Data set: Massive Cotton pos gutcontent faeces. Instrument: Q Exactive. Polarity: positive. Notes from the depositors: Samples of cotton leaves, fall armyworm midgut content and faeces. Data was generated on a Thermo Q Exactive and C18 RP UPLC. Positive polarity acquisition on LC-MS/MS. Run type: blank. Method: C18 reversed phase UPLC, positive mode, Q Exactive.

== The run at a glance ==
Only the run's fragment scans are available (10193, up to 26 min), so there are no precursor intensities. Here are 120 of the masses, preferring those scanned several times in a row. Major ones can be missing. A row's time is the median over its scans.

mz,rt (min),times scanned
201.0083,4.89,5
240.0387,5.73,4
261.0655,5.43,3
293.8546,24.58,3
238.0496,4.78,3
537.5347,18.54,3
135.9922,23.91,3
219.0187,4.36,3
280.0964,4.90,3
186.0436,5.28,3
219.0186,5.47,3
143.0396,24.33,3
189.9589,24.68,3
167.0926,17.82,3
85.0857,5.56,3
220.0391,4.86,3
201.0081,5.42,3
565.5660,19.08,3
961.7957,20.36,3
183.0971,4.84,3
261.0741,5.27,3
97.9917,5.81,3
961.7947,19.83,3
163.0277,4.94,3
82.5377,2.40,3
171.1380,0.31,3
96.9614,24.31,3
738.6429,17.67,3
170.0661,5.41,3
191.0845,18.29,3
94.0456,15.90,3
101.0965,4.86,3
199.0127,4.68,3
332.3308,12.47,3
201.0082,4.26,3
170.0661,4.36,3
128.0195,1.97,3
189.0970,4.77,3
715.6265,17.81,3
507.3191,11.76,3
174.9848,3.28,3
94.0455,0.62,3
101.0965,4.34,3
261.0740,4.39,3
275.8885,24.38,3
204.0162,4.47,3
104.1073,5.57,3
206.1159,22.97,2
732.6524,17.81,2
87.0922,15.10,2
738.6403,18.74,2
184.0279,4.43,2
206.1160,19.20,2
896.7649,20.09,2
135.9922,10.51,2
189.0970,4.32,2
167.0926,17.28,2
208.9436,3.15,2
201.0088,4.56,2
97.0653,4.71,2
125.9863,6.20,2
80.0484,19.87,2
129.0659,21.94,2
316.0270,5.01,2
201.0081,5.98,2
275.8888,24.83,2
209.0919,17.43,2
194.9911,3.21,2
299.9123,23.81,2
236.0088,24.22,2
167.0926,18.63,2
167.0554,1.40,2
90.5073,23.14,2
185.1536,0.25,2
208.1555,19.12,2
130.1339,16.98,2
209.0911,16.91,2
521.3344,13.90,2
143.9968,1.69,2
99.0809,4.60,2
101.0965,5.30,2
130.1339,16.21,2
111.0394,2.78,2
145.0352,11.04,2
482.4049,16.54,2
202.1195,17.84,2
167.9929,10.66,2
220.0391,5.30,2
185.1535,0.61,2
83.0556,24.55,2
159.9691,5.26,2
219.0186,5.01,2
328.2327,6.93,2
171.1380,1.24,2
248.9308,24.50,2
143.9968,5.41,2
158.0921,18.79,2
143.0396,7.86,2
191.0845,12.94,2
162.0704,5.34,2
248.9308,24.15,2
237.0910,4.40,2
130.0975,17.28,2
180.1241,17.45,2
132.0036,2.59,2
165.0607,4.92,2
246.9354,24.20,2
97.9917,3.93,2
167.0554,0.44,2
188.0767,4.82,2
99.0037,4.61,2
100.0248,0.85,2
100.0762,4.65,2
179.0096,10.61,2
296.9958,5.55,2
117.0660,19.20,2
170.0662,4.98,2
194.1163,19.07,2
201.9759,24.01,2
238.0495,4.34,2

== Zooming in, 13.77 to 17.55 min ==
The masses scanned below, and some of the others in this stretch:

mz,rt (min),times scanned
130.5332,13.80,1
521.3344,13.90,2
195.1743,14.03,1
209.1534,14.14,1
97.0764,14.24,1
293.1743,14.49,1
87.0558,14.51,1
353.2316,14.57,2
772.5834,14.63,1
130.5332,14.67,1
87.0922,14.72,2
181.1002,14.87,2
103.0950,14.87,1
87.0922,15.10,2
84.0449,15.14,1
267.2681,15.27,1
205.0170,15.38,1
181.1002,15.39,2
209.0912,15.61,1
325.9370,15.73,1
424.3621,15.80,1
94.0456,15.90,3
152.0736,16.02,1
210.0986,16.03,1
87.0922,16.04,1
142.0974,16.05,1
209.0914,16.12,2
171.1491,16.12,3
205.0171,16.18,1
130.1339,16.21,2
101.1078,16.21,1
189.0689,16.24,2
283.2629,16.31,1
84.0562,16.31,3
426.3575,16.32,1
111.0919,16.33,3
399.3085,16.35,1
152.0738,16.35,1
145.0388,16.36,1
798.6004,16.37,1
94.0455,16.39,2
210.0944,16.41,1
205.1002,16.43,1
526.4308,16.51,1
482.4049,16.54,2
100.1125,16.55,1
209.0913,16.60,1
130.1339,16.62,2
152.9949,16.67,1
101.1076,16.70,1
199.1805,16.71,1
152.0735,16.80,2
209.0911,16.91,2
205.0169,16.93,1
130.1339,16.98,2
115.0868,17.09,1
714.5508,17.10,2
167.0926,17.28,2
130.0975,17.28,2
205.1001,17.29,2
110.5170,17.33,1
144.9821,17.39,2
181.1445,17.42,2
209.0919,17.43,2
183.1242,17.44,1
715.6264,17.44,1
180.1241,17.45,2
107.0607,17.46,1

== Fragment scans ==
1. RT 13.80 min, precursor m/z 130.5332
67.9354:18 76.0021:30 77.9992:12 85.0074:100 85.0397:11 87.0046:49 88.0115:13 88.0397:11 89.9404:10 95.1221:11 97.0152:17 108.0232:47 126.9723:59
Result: No confident match or formula.

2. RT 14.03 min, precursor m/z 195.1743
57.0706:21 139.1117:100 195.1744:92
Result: Ion formula C13H23O+; adduct and structure open.
Annotated peaks:
  m/z 195.1744 C13H23O+ precursor
  m/z 139.1117 C9H15O+ (loss of C4H8)
  m/z 57.0706 C4H9+

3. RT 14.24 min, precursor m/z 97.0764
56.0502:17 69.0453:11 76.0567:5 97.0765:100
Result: Ion formula probably C5H9N2+.
Annotated peaks:
  m/z 97.0765 C5H9N2+ precursor
  m/z 69.0453 C3H5N2+ (loss of C2H4)
  m/z 56.0502 C3H6N+ (loss of C2H3N)

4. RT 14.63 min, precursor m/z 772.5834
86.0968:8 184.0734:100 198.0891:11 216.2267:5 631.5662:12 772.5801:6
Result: Ion formula C43H83NO8P+; adduct and structure open.
Annotated peaks:
  m/z 772.5801 C43H83NO8P+ precursor
  m/z 631.5662 C41H75O4+
  m/z 198.0891 C6H17NO4P+
  m/z 184.0734 C5H15NO4P+
  m/z 86.0968 C5H12N+

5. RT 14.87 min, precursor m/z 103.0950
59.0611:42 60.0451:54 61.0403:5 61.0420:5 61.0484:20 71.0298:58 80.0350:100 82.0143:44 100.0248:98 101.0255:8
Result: Unknown.

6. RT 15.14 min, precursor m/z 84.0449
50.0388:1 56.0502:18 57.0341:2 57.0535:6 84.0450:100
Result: Ion formula C4H6NO+; adduct and structure open.
Annotated peaks:
  m/z 84.0450 C4H6NO+ precursor
  m/z 57.0341 C3H5O+ (loss of HCN)
  m/z 56.0502 C3H6N+ (loss of CO)

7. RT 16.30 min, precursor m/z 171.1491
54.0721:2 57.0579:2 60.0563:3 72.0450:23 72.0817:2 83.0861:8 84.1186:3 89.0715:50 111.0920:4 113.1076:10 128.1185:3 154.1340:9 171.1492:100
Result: Tentatively 3-Cyclohexyl-1,1-dimethylurea, CN(C)C(=O)NC1CCCCC1 (C9H18N2O, [M+H]+).
Possible structures for C9H18N2O [M+H]+ (probability):
  3-Cyclohexyl-1,1-dimethylurea, CN(C)C(=O)NC1CCCCC1: 0.67
  not listed: 0.33
Annotated peaks:
  m/z 171.1492 C9H19N2O+ precursor
  m/z 113.1076 C6H13N2+ (loss of C3H6O)
  m/z 111.0920 C6H11N2+ (loss of C3H8O)
  m/z 89.0715 C3H9N2O+ (loss of C6H10)
  m/z 83.0861 C6H11+ (loss of C3H8N2O)
  m/z 72.0817 C4H10N+ (loss of C5H9NO)
  m/z 72.0450 C3H6NO+ (loss of C6H13N)

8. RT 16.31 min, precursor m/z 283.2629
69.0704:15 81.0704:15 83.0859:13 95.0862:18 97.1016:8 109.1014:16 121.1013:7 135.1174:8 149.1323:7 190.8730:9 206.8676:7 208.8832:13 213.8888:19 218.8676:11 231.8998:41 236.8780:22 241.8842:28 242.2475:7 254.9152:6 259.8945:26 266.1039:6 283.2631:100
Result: Ion formula probably C18H35O2+.

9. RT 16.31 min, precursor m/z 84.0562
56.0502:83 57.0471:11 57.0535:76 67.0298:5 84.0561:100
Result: Ion C3H6N3+, likely [M+H]+ of C3H5N3; structure open.

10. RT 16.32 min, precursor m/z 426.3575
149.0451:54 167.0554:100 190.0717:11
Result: Likely siloxane background ion.

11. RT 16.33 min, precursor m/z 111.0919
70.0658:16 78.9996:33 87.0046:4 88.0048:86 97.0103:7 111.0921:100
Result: Ion formula C6H11N2+; adduct and structure open. A better scan would help confirm this. Much of the strong signal is not assigned to this ion.

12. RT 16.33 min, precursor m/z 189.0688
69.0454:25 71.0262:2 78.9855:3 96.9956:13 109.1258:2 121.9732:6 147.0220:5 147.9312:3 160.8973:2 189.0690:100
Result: Ion C7H13N2O2S+, likely [M+H]+ of C7H12N2O2S; structure open. A better scan would help confirm this.
Annotated peaks:
  m/z 189.0690 C7H13N2O2S+ precursor
  m/z 147.0220 C4H7N2O2S+ (loss of C3H6)
  m/z 78.9855 CH3O2S+
  m/z 69.0454 C3H5N2+

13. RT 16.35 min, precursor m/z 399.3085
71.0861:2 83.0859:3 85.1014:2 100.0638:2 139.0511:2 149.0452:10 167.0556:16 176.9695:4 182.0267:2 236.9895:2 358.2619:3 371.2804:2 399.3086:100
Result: Ion formula C21H44NaO5+; adduct and structure open. This ion alone may not settle the call.

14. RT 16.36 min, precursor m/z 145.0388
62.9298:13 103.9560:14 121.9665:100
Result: Likely inorganic or metal-containing ion.

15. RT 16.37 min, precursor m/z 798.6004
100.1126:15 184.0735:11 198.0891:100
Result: Ion formula probably C45H85NO8P+.
Annotated peaks:
  m/z 198.0891 C6H17NO4P+
  m/z 184.0735 C5H15NO4P+
  m/z 100.1126 C6H14N+

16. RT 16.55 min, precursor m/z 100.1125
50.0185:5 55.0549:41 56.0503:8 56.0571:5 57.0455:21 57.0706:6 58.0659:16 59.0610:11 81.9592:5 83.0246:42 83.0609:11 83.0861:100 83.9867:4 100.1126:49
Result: Ion C6H14N+, likely [M+H]+ of C6H13N; structure open. Class: Organonitrogen compounds.
Possible structures for C6H13N [M+H]+ (probability):
  Cyclohexylamine, NC1CCCCC1: 0.25
  not listed: 0.75
Annotated peaks:
  m/z 100.1126 C6H14N+ precursor
  m/z 83.0861 C6H11+ (loss of NH3)
  m/z 58.0659 C3H8N+ (loss of C3H6)
  m/z 57.0706 C4H9+ (loss of C2H5N)
  m/z 56.0503 C3H6N+ (loss of C3H8)
  m/z 55.0549 C4H7+ (loss of C2H7N)

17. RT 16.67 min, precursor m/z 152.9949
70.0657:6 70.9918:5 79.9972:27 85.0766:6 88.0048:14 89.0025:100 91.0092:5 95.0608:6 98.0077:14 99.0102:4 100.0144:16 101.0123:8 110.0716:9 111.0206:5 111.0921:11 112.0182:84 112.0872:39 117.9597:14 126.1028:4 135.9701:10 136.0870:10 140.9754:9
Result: Unknown.

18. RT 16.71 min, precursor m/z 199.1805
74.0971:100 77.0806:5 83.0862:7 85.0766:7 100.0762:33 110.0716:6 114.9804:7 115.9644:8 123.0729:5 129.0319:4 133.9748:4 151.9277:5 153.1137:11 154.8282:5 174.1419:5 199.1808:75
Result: Ion C11H23N2O+, likely [M+H]+ of C11H22N2O; structure open. Class: Organic carbonic acids and derivatives.
Possible structures for C11H22N2O [M+H]+ (probability):
  3-cyclohexyl-1,1-diethylurea, CCN(CC)C(=O)NC1CCCCC1: 0.19
  not listed: 0.81
Annotated peaks:
  m/z 199.1808 C11H23N2O+ precursor
  m/z 100.0762 C5H10NO+ (loss of C6H13N)
  m/z 85.0766 C4H9N2+
  m/z 83.0862 C6H11+
  m/z 74.0971 C4H12N+

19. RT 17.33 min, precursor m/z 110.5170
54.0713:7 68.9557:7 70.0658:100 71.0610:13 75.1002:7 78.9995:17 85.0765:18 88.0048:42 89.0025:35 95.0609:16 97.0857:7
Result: No confident match or formula.

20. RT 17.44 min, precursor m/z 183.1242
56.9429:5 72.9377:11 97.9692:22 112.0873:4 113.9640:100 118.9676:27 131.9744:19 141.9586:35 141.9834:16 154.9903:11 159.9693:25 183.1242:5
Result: Ion formula probably C8H15N4O+. This ion alone may not settle the call. Much of the strong signal is not assigned to this ion.

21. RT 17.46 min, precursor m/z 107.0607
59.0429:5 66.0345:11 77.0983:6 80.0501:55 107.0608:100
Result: Ion C6H7N2+, likely [M+H]+ of C6H6N2; structure open.
Possible structures for C6H6N2 [M+H]+ (probability):
  2-methyl-1,4-diazacyclohepta-1,3,5,6-tetraene, CC1=NC=C=CN=C1: 0.10
  not listed: 0.90
Annotated peaks:
  m/z 107.0608 C6H7N2+ precursor
  m/z 80.0501 C5H6N+ (loss of HCN)
  m/z 66.0345 C4H4N+ (loss of C2H3N)

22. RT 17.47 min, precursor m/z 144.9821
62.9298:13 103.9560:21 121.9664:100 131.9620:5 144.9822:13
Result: Likely inorganic or metal-containing ion.

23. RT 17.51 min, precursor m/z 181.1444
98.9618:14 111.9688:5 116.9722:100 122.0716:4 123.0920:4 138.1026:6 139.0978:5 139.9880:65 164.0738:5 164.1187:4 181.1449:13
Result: Ion formula C9H17N4+; adduct and structure open. This ion alone may not settle the call. Much of the strong signal is not assigned to this ion.

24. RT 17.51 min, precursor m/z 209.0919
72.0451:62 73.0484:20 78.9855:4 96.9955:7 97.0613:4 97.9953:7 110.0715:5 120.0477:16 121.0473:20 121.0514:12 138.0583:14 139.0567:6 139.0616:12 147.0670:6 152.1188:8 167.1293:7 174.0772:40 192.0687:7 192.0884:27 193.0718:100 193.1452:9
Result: By mass alone: 147.0670 C7H7N4+, 72.0451 C3H6NO+.

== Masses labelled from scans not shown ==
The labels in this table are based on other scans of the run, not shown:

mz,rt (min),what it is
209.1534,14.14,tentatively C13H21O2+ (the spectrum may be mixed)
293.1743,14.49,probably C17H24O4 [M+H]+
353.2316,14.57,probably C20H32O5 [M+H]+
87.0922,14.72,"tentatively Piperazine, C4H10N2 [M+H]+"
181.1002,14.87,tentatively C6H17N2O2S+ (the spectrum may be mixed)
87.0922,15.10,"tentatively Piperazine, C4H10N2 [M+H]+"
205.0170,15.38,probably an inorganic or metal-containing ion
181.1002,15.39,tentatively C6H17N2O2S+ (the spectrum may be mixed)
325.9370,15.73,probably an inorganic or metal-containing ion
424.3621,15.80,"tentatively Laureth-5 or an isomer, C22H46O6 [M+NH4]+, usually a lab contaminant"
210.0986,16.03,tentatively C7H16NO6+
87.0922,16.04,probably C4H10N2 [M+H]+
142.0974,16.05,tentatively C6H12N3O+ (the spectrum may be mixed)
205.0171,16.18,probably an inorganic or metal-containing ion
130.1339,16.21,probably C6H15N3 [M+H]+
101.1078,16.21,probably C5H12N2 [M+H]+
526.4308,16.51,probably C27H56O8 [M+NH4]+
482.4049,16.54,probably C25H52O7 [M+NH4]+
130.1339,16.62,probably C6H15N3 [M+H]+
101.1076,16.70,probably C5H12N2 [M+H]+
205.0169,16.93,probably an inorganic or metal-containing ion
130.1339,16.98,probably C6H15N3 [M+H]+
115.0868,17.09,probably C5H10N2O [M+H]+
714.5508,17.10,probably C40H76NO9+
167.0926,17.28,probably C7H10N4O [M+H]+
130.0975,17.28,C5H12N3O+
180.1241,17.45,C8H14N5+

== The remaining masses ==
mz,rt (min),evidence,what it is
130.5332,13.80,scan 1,unassigned
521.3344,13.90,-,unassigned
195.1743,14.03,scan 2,C13H23O+
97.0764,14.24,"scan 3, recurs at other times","tentatively C5H9N2+ (perhaps background, or a peak's tail)"
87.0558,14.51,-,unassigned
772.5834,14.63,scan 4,C43H83NO8P+
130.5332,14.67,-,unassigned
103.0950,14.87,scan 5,unassigned
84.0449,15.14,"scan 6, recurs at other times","C4H6NO+ (perhaps background, or a peak's tail)"
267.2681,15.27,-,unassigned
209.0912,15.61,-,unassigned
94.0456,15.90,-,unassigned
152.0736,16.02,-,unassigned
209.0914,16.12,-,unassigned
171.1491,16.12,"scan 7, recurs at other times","tentatively 3-Cyclohexyl-1,1-dimethylurea, C9H18N2O [M+H]+ (perhaps background, or a peak's tail)"
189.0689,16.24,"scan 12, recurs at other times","probably C7H12N2O2S [M+H]+ (perhaps background, or a peak's tail)"
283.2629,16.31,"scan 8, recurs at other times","tentatively C18H35O2+ (perhaps background, or a peak's tail)"
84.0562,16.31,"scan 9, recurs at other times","probably C3H5N3 [M+H]+ (perhaps background, or a peak's tail)"
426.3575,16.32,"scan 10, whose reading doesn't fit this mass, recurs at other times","unassigned (perhaps background, or a peak's tail)"
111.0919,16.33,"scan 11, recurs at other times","probably C6H11N2+ (the spectrum may be mixed) (perhaps background, or a peak's tail)"
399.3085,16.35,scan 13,probably C21H44NaO5+
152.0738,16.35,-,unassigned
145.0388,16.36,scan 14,probably an inorganic or metal-containing ion
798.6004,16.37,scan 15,tentatively C45H85NO8P+
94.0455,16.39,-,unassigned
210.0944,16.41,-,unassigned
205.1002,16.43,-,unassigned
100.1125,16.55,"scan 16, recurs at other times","probably C6H13N [M+H]+ (perhaps background, or a peak's tail)"
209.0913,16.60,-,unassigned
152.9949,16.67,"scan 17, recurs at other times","unassigned (perhaps background, or a peak's tail)"
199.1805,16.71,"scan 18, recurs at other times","probably C11H22N2O [M+H]+ (perhaps background, or a peak's tail)"
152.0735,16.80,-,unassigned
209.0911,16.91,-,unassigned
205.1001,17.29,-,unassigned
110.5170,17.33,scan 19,unassigned
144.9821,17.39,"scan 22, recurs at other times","probably an inorganic or metal-containing ion (perhaps background, or a peak's tail)"
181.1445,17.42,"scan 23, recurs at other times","probably C9H17N4+ (the spectrum may be mixed) (perhaps background, or a peak's tail)"
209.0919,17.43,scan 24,unassigned
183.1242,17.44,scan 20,tentatively C8H15N4O+ (the spectrum may be mixed)
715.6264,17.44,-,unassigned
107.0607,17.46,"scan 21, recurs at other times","probably C6H6N2 [M+H]+ (perhaps background, or a peak's tail)"